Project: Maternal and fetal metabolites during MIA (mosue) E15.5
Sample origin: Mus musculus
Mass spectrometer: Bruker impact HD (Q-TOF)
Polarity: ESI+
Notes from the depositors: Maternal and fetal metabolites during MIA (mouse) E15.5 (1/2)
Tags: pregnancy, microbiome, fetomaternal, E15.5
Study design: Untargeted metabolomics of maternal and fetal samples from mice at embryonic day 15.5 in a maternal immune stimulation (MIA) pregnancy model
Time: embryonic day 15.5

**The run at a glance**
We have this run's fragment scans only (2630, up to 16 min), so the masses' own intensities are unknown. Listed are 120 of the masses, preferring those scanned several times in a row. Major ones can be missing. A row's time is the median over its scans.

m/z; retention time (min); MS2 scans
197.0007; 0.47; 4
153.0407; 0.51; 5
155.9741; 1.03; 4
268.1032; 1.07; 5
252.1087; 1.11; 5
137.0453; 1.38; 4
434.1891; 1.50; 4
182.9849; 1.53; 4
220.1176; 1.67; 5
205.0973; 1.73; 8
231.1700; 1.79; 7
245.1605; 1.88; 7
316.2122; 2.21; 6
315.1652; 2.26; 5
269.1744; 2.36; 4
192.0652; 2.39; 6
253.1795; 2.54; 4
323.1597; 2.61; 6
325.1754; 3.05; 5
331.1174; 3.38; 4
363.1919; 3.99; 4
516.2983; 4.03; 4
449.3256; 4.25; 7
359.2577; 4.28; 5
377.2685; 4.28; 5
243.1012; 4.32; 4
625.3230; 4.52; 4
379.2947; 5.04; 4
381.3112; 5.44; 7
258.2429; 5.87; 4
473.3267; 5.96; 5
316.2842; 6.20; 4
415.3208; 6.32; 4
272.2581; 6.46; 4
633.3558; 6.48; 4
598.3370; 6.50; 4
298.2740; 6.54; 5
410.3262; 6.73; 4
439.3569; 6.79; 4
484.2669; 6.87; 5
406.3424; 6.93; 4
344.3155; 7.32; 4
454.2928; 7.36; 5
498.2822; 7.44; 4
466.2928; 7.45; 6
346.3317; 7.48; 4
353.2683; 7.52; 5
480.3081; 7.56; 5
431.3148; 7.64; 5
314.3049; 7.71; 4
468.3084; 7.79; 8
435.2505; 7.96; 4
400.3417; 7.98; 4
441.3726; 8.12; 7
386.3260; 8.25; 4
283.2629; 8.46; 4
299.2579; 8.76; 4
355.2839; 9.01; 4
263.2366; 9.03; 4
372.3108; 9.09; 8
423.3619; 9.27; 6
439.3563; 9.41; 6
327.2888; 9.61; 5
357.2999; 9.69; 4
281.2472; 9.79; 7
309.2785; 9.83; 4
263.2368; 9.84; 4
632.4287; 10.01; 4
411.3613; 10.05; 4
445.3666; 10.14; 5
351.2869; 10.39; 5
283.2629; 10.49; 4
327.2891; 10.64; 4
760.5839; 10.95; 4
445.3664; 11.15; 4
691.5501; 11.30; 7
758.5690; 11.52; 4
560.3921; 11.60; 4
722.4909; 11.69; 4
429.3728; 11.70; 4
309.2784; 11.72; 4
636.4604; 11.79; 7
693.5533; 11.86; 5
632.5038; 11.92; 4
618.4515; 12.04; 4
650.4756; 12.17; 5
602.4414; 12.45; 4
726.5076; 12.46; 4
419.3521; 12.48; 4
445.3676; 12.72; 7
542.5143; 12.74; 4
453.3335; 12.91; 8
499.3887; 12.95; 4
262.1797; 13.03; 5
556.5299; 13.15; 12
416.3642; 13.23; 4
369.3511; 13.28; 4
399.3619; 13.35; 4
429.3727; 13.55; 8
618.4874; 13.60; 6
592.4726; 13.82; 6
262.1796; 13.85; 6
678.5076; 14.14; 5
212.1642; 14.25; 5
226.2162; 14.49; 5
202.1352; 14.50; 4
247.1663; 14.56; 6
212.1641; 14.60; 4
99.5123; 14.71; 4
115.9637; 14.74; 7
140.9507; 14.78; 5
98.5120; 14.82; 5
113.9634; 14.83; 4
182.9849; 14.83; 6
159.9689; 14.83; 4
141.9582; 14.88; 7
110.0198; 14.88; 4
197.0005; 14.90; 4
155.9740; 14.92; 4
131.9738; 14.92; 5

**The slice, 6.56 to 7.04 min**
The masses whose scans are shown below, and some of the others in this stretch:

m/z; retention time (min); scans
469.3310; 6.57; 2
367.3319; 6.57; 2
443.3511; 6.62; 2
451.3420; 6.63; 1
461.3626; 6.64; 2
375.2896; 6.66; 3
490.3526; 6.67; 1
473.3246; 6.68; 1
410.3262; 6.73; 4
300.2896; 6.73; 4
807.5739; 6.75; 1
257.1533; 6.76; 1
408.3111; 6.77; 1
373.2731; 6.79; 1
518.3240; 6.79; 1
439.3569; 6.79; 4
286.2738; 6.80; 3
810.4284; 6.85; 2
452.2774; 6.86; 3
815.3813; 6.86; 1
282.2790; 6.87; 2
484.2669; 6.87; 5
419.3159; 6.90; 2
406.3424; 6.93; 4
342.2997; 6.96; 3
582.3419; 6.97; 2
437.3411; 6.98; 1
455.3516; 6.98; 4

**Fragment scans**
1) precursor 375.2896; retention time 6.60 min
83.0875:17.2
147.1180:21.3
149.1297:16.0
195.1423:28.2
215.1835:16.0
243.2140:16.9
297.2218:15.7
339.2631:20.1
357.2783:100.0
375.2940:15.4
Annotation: Composition C24H39O3+; not identified further.

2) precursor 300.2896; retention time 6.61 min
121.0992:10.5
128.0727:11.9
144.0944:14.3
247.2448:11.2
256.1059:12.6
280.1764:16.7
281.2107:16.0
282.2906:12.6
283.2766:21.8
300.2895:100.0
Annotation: Best ion formula, uncertain: C18H38NO2+. Some main peaks are unassigned, so the spectrum may be mixed.

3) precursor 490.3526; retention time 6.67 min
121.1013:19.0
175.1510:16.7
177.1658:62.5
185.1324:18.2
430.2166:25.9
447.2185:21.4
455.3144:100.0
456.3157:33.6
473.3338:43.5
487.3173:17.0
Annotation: Composition C29H48NO5+; not identified further. Some main peaks are unassigned, so the spectrum may be mixed.

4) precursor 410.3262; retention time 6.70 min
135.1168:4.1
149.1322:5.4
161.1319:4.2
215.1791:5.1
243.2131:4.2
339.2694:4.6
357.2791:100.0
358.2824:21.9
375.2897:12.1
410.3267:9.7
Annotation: [M+NH4]+ of C24H40O4; probably ChenoDeoxyCholic acid, CC(CCC(=O)O)C1CCC2C3C(O)CC4CC(O)CCC4(C)C3CCC12C or a near isomer. (p = 0.79). Class: Steroids and steroid derivatives. A better scan would help confirm this.
Annotated peaks:
410.3267 precursor
375.2897 C24H39O3+ (loss of H2O + NH3)
357.2791 C24H37O2+ (loss of 2 H2O + NH3)
215.1791 C16H23+
161.1319 C12H17+
149.1322 C11H17+
135.1168 C10H15+

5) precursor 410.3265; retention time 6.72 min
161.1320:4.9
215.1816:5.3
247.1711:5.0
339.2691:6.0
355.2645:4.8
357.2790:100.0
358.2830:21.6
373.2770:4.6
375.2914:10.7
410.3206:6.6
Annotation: [M+NH4]+ of C24H40O4; probably ChenoDeoxyCholic acid, CC(CCC(=O)O)C1CCC2C3C(O)CC4CC(O)CCC4(C)C3CCC12C or a near isomer. (p = 0.84). Class: Steroids and steroid derivatives.
Annotated peaks:
357.2790 C24H37O2+ (loss of 2 H2O + NH3)
161.1320 C12H17+

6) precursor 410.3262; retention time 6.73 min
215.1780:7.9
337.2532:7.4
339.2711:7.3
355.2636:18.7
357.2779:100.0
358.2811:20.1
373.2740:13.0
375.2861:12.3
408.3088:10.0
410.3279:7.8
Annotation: Best ion formula, uncertain: C24H44NO4+. The call may need more than this one scan. (p = 0.57).
Candidates for C24H40O4 [M+NH4]+, with the chance of each:
Deoxycholic acid, CC(CCC(=O)O)C1CCC2C3CCC4CC(O)CCC4(C)C3CC(O)C12C: 0.22
ChenoDeoxyCholic acid, CC(CCC(=O)O)C1CCC2C3C(O)CC4CC(O)CCC4(C)C3CCC12C: 0.05
Hyodeoxycholic acid, CC(CCC(=O)O)C1CCC2C3CC(O)C4CC(O)CCC4(C)C3CCC12C: 0.05
CC(CCC(=O)O)C1CCC2C3CCC4CC(O)CCC4(C)C3C(O)CC12C: 0.03
other: 0.65
Annotated peaks:
410.3279 precursor
357.2779 C24H37O2+ (loss of 2 H2O + NH3)

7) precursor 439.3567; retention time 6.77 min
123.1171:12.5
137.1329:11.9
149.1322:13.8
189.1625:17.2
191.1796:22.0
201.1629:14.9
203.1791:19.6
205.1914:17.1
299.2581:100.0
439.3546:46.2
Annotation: Small ions: 149.1322 C11H17+, 123.1171 C9H15+.

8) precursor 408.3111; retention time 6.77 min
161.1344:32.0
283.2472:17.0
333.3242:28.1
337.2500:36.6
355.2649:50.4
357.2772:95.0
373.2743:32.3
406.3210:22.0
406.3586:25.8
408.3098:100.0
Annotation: Best ion formula, uncertain: C24H42NO4+.

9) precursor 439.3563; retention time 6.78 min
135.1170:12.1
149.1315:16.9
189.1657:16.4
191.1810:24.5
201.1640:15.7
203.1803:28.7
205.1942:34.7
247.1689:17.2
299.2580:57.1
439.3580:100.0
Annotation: Small ions: 135.1170 C10H15+.

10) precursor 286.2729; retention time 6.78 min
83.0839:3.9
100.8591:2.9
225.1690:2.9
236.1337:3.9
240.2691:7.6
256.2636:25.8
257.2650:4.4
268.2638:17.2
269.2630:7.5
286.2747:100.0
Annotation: A weak lead: SPB 17:1;O2, C17H35NO2, [M+H]+. A better scan would help confirm this. (p = 0.54).
Annotated peaks:
286.2747 precursor
268.2638 C17H34NO+ (loss of H2O)
256.2636 C16H34NO+ (loss of CH2O)
240.2691 C16H34N+ (loss of CH2O2)

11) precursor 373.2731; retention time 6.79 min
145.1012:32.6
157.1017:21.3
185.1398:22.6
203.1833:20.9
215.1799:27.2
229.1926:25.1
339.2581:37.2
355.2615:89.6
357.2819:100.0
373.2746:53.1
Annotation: Composition C24H37O3+; not identified further. Some main peaks are unassigned, so the spectrum may be mixed.

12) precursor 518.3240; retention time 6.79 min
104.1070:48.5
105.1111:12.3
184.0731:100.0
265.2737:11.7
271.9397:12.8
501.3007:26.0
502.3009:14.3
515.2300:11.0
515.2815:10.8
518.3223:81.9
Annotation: Fragments are those of a lysophosphatidylcholine. Mass fits LPC 18:3, C26H48NO7P, as [M+H]+.
Annotated peaks:
518.3223 precursor
184.0731 C5H15NO4P+
104.1070 C5H14NO+

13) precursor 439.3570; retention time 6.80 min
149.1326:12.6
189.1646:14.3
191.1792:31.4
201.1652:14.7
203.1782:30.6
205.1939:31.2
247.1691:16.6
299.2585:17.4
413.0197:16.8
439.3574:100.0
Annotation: Composition C30H47O2+; not identified further. (p = 1.00).
Candidates, with the chance of each:
Oleanolic acid, CC1(C)CCC2(C(=O)O)CCC3(C)C(=CCC4C5(C)CCC(O)C(C)(C)C5CCC43C)C2C1 as [M+H-H2O]+: 0.10
CC1(C)CCC2(C(=O)O)CCC3(C)C(=CCC4C5(C)CC=CC(C)(C)C5CCC43C)C2C1 as [M+H]+: 0.07
Ursolic acid, CC1CCC2(C(=O)O)CCC3(C)C(=CCC4C5(C)CCC(O)C(C)(C)C5CCC43C)C2C1C as [M+H-H2O]+: 0.06
Ursolic acid (Malol), CC1CC(C(=O)O)C2CCC3(C)C(=CCC4C5(C)CCC(O)C(C)(C)C5CCC43C)C2C1C as [M+H-H2O]+: 0.04
Dulcioic acid, CC1C(C(=O)O)CCC2(C)CCC3(C)C(=CCC4C5(C)CCC(O)C(C)(C)C5CCC43C)C12 as [M+H-H2O]+: 0.03
other: 0.70
Annotated peaks:
439.3574 precursor
247.1691 C16H23O2+ (loss of C14H24)
205.1939 C15H25+
203.1782 C15H23+
191.1792 C14H23+
149.1326 C11H17+

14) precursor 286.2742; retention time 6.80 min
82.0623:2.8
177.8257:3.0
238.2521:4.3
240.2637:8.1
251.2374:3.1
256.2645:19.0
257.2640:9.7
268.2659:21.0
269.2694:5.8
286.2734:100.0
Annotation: Composition C17H36NO2+; not identified further.

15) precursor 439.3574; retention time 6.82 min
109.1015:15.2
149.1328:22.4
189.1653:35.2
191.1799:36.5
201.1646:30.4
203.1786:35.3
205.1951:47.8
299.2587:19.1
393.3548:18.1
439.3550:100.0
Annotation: Composition C30H47O2+; not identified further. A better scan would help confirm this.

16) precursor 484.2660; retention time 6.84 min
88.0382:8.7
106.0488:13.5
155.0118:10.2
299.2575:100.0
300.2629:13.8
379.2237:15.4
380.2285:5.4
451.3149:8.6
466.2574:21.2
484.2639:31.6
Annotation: A weak lead: LPS 15:0, C21H42NO9P, [M+H]+. (p = 0.53).
Annotated peaks:
484.2639 precursor
466.2574 C21H41NO8P+ (loss of H2O)
379.2237 C18H36O6P+ (loss of C3H7NO3)
299.2575 C18H35O3+ (loss of C3H8NO6P)
106.0488 C3H8NO3+
88.0382 C3H6NO2+

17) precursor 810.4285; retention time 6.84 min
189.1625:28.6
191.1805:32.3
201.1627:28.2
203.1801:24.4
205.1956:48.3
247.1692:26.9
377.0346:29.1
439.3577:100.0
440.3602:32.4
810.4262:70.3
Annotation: Best ion formula, uncertain: C41H64NO15+. (p = 0.62).
Candidates for C41H60O15 [M+NH4]+, with the chance of each:
Betavulgaroside II, CC1(C)CCC2(C(=O)O)CCC3(C)C(=CCC4C5(C)CCC(OC6OC(C(=O)O)C7OC(O)(C(=O)O)C(OCC(=O)O)OC7C6O)C(C)(C)C5CCC43C)C2C1: 0.19
CC1(C)CCC2(C(=O)OC3OC(C(=O)O)C(O)C(O)C3O)CCC3(C)C(=CCC4C5(C)CCC(OC6OC(C(=O)O)C(=O)OC6O)C(C)(C)C5CCC43C)C2C1 (in silico): 0.03
other: 0.78
Annotated peaks:
810.4262 precursor
439.3577 C30H47O2+
377.0346 C13H13O13+
247.1692 C16H23O2+
205.1956 C15H25+
201.1627 C15H21+
189.1625 C14H21+

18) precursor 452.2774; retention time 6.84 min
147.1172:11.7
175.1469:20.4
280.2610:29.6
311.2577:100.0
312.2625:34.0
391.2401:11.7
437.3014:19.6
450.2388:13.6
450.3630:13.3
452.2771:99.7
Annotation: Best ion formula, uncertain: C21H43NO7P+.

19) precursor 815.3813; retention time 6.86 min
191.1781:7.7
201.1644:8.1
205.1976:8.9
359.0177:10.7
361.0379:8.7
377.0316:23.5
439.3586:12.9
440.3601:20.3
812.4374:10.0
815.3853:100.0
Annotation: Likely formula C41H60O15 ([M+Na]+, ion C41H60NaO15+). (p = 0.77).
Candidates for C41H60O15 [M+Na]+, with the chance of each:
Betavulgaroside II, CC1(C)CCC2(C(=O)O)CCC3(C)C(=CCC4C5(C)CCC(OC6OC(C(=O)O)C7OC(O)(C(=O)O)C(OCC(=O)O)OC7C6O)C(C)(C)C5CCC43C)C2C1: 0.20
C=C1CCC2(C(=O)OC3OC(CO)C(O)C(O)C3O)CCC3(C)C(=CCC4C5(C)CCC(OC6OC(C(=O)O)C(O)C(O)C6O)C(C)(C=O)C5CCC43C)C2C1: 0.05
other: 0.75
Annotated peaks:
815.3853 precursor
440.3601 C28H49NaO2+•
377.0316 C11H14NaO13+
361.0379 C11H14NaO12+
201.1644 C15H21+
191.1781 C14H23+

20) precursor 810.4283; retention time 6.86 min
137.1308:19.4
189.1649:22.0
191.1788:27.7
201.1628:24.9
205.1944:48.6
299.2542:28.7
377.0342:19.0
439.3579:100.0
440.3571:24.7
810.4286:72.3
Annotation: Appears at about the same time as scan 19, and together they fit one molecule, C41H60O15, as [M+Na]+ there and [M+NH4]+ here. That would make the ion C41H64NO15+.
Annotated peaks:
810.4286 precursor
439.3579 C30H47O2+
377.0342 C13H13O13+
205.1944 C15H25+
201.1628 C15H21+
191.1788 C14H23+

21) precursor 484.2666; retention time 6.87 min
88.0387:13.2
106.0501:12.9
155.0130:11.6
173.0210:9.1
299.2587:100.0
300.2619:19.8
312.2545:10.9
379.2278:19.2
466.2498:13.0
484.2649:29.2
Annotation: A weak lead: LPS 15:0, C21H42NO9P, [M+H]+. The call may need more than this one scan. (p = 0.63).
Annotated peaks:
484.2649 precursor
299.2587 C18H35O3+ (loss of C3H8NO6P)
173.0210 C3H10O6P+
106.0501 C3H8NO3+
88.0387 C3H6NO2+

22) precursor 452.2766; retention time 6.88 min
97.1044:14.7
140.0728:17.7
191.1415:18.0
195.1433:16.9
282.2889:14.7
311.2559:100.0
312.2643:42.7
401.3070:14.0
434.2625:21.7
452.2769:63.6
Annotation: Lipid: LPE 16:1 (C21H42NO7P, [M+H]+).

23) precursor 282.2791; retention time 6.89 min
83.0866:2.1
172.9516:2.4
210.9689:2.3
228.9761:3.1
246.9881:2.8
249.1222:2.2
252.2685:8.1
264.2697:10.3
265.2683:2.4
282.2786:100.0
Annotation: Composition C18H36NO+; not identified further.

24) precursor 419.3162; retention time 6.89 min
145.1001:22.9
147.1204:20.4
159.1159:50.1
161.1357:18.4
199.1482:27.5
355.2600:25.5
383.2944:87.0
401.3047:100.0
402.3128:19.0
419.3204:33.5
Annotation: Composition C26H43O4+; not identified further. A better scan would help confirm this. (p = 0.97).
Candidates for C26H42O4 [M+H]+, with the chance of each:
CC(=O)C1CC(O)CC2CCC3C4CCC(C(C)CCC(=O)O)C4(C)CCC3C21C: 0.06
CCC1C(=O)C2C3CCC(C(C)CCC(=O)O)C3(C)CCC2C2(C)CCC(O)CC12: 0.05
other: 0.89
Annotated peaks:
402.3128 C26H42O3+•
401.3047 C26H41O3+ (loss of H2O)
383.2944 C26H39O2+ (loss of 2 H2O)
199.1482 C15H19+
159.1159 C12H15+
145.1001 C11H13+

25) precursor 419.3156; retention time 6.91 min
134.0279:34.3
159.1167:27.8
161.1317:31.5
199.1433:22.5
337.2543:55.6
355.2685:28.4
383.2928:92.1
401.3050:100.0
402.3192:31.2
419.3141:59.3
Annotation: Composition C26H43O4+; not identified further.

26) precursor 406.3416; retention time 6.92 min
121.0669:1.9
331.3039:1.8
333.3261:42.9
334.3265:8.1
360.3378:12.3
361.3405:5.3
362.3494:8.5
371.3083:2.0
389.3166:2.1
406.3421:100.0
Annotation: Formula candidates: C24H44N3O2+ 0.75. Top candidate: [M+H]+ of C24H43N3O2. If C24H44N3O2+: fragment formulas: 389.3166 C24H41N2O2+, 360.3378 C23H42N3+, 333.3261 C22H41N2+.

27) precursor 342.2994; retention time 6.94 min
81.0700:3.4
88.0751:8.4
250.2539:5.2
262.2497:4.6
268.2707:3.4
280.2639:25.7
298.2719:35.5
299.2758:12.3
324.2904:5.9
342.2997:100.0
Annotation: Composition C20H40NO3+; not identified further. A better scan would help confirm this.

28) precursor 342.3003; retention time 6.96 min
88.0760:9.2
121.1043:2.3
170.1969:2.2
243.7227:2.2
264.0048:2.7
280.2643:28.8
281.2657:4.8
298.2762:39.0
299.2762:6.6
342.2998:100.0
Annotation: Composition C20H40NO3+; not identified further. A better scan would help confirm this.

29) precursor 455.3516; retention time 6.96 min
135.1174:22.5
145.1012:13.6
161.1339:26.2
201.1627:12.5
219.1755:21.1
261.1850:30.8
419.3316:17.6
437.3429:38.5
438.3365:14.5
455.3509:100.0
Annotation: Best ion formula, uncertain: C30H47O3+. A better scan would help confirm this.

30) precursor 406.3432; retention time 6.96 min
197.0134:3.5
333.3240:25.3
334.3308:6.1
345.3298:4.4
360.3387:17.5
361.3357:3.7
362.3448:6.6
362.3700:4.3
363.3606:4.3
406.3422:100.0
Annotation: No annotation.

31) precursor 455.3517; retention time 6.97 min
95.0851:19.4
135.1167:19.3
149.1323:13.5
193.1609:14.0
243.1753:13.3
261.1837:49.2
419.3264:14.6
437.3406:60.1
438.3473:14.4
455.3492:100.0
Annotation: Likely formula C30H46O3 ([M+H]+, ion C30H47O3+). (p = 0.74). Class: Prenol lipids.
Annotated peaks:
438.3473 C30H46O2+•
437.3406 C30H45O2+ (loss of H2O)
261.1837 C17H25O2+ (loss of C13H22O)
149.1323 C11H17+
135.1167 C10H15+
95.0851 C7H11+

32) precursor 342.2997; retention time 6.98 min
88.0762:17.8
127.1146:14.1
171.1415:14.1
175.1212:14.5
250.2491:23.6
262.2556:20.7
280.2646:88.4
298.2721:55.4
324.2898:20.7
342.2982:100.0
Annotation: Composition C20H40NO3+; not identified further.

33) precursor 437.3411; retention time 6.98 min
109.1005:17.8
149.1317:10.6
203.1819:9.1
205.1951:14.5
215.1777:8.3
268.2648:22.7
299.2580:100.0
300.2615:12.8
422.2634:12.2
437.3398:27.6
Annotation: Best ion formula, uncertain: C30H45O2+. Some main peaks are unassigned, so the spectrum may be mixed.

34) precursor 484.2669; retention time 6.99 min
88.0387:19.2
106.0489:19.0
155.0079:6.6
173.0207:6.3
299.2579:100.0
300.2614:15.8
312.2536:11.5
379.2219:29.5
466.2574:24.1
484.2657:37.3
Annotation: A weak lead: LPS 15:0, C21H42NO9P, [M+H]+. (p = 0.54).
Annotated peaks:
484.2657 precursor
466.2574 C21H41NO8P+ (loss of H2O)
312.2536 C18H34NO3+ (loss of C3H9O6P)
299.2579 C18H35O3+ (loss of C3H8NO6P)
173.0207 C3H10O6P+
106.0489 C3H8NO3+
88.0387 C3H6NO2+

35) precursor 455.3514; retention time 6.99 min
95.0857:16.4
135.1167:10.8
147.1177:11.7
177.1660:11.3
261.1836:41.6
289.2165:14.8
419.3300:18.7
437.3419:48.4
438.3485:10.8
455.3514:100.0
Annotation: Composition C30H47O3+; not identified further. (p = 1.00). Class: Prenol lipids.
Annotated peaks:
455.3514 precursor
438.3485 C30H46O2+•
437.3419 C30H45O2+ (loss of H2O)
419.3300 C30H43O+ (loss of 2 H2O)
289.2165 C19H29O2+ (loss of C11H18O)
261.1836 C17H25O2+ (loss of C13H22O)
135.1167 C10H15+
95.0857 C7H11+

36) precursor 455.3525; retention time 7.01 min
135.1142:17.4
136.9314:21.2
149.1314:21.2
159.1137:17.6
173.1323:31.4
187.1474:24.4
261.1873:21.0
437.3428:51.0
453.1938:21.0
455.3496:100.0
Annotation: Best ion formula, uncertain: C30H47O3+.

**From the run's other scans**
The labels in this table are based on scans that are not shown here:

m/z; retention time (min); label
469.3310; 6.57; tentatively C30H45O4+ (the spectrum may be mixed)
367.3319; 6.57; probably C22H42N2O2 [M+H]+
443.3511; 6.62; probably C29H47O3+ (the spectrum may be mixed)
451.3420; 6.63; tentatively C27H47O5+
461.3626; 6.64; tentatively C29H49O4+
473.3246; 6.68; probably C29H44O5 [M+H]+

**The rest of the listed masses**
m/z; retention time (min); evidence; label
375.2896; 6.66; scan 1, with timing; probably [M+H-H2O]+ of the molecule that gives 410.3262 (likely ChenoDeoxyCholic acid or an isomer)
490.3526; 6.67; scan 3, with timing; probably [M+NH4]+ of the molecule that gives 473.3246 (C29H44O5)
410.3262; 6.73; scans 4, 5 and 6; likely ChenoDeoxyCholic acid or an isomer, C24H40O4 [M+NH4]+
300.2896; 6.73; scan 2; tentatively C18H38NO2+ (the spectrum may be mixed)
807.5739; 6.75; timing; probably [2M+Na]+ of the molecule that gives 410.3262 (likely ChenoDeoxyCholic acid or an isomer)
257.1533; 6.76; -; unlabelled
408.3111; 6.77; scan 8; tentatively C24H42NO4+
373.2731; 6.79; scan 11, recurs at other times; probably C24H37O3+ (the spectrum may be mixed) (perhaps background, or a peak's tail)
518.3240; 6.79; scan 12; LPC 18:3, C26H48NO7P [M+H]+
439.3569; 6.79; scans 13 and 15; C30H47O2+
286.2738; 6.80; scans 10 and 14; tentatively SPB 17:1;O2, C17H35NO2 [M+H]+
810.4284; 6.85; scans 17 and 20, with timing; probably [M+NH4]+ of the molecule that gives 815.3813 (C41H60O15)
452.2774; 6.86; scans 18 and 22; LPE 16:1, C21H42NO7P [M+H]+
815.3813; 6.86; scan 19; probably C41H60O15 [M+Na]+
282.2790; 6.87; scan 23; probably C18H36NO+
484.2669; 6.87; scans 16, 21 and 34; tentatively LPS 15:0, C21H42NO9P [M+H]+
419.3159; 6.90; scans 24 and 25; probably C26H43O4+
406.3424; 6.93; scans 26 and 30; unlabelled
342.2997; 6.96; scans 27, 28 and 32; probably C20H40NO3+
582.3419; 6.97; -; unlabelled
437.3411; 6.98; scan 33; tentatively C30H45O2+ (the spectrum may be mixed)
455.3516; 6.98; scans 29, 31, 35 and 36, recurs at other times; probably C30H46O3 [M+H]+ (perhaps background, or a peak's tail)

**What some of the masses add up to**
- At 6.68 min, 2 masses probably come from one molecule, C29H44O5: 473.3246 [M+H]+ and 490.3526 [M+NH4]+.
- At 6.73 min, 3 masses probably come from one molecule, likely ChenoDeoxyCholic acid or an isomer (C24H40O4): 410.3262 [M+NH4]+, 375.2896 [M+H-H2O]+ and 807.5739 [2M+Na]+.
- At 6.86 min, 2 masses probably come from one molecule, C41H60O15: 815.3813 [M+Na]+ and 810.4284 [M+NH4]+.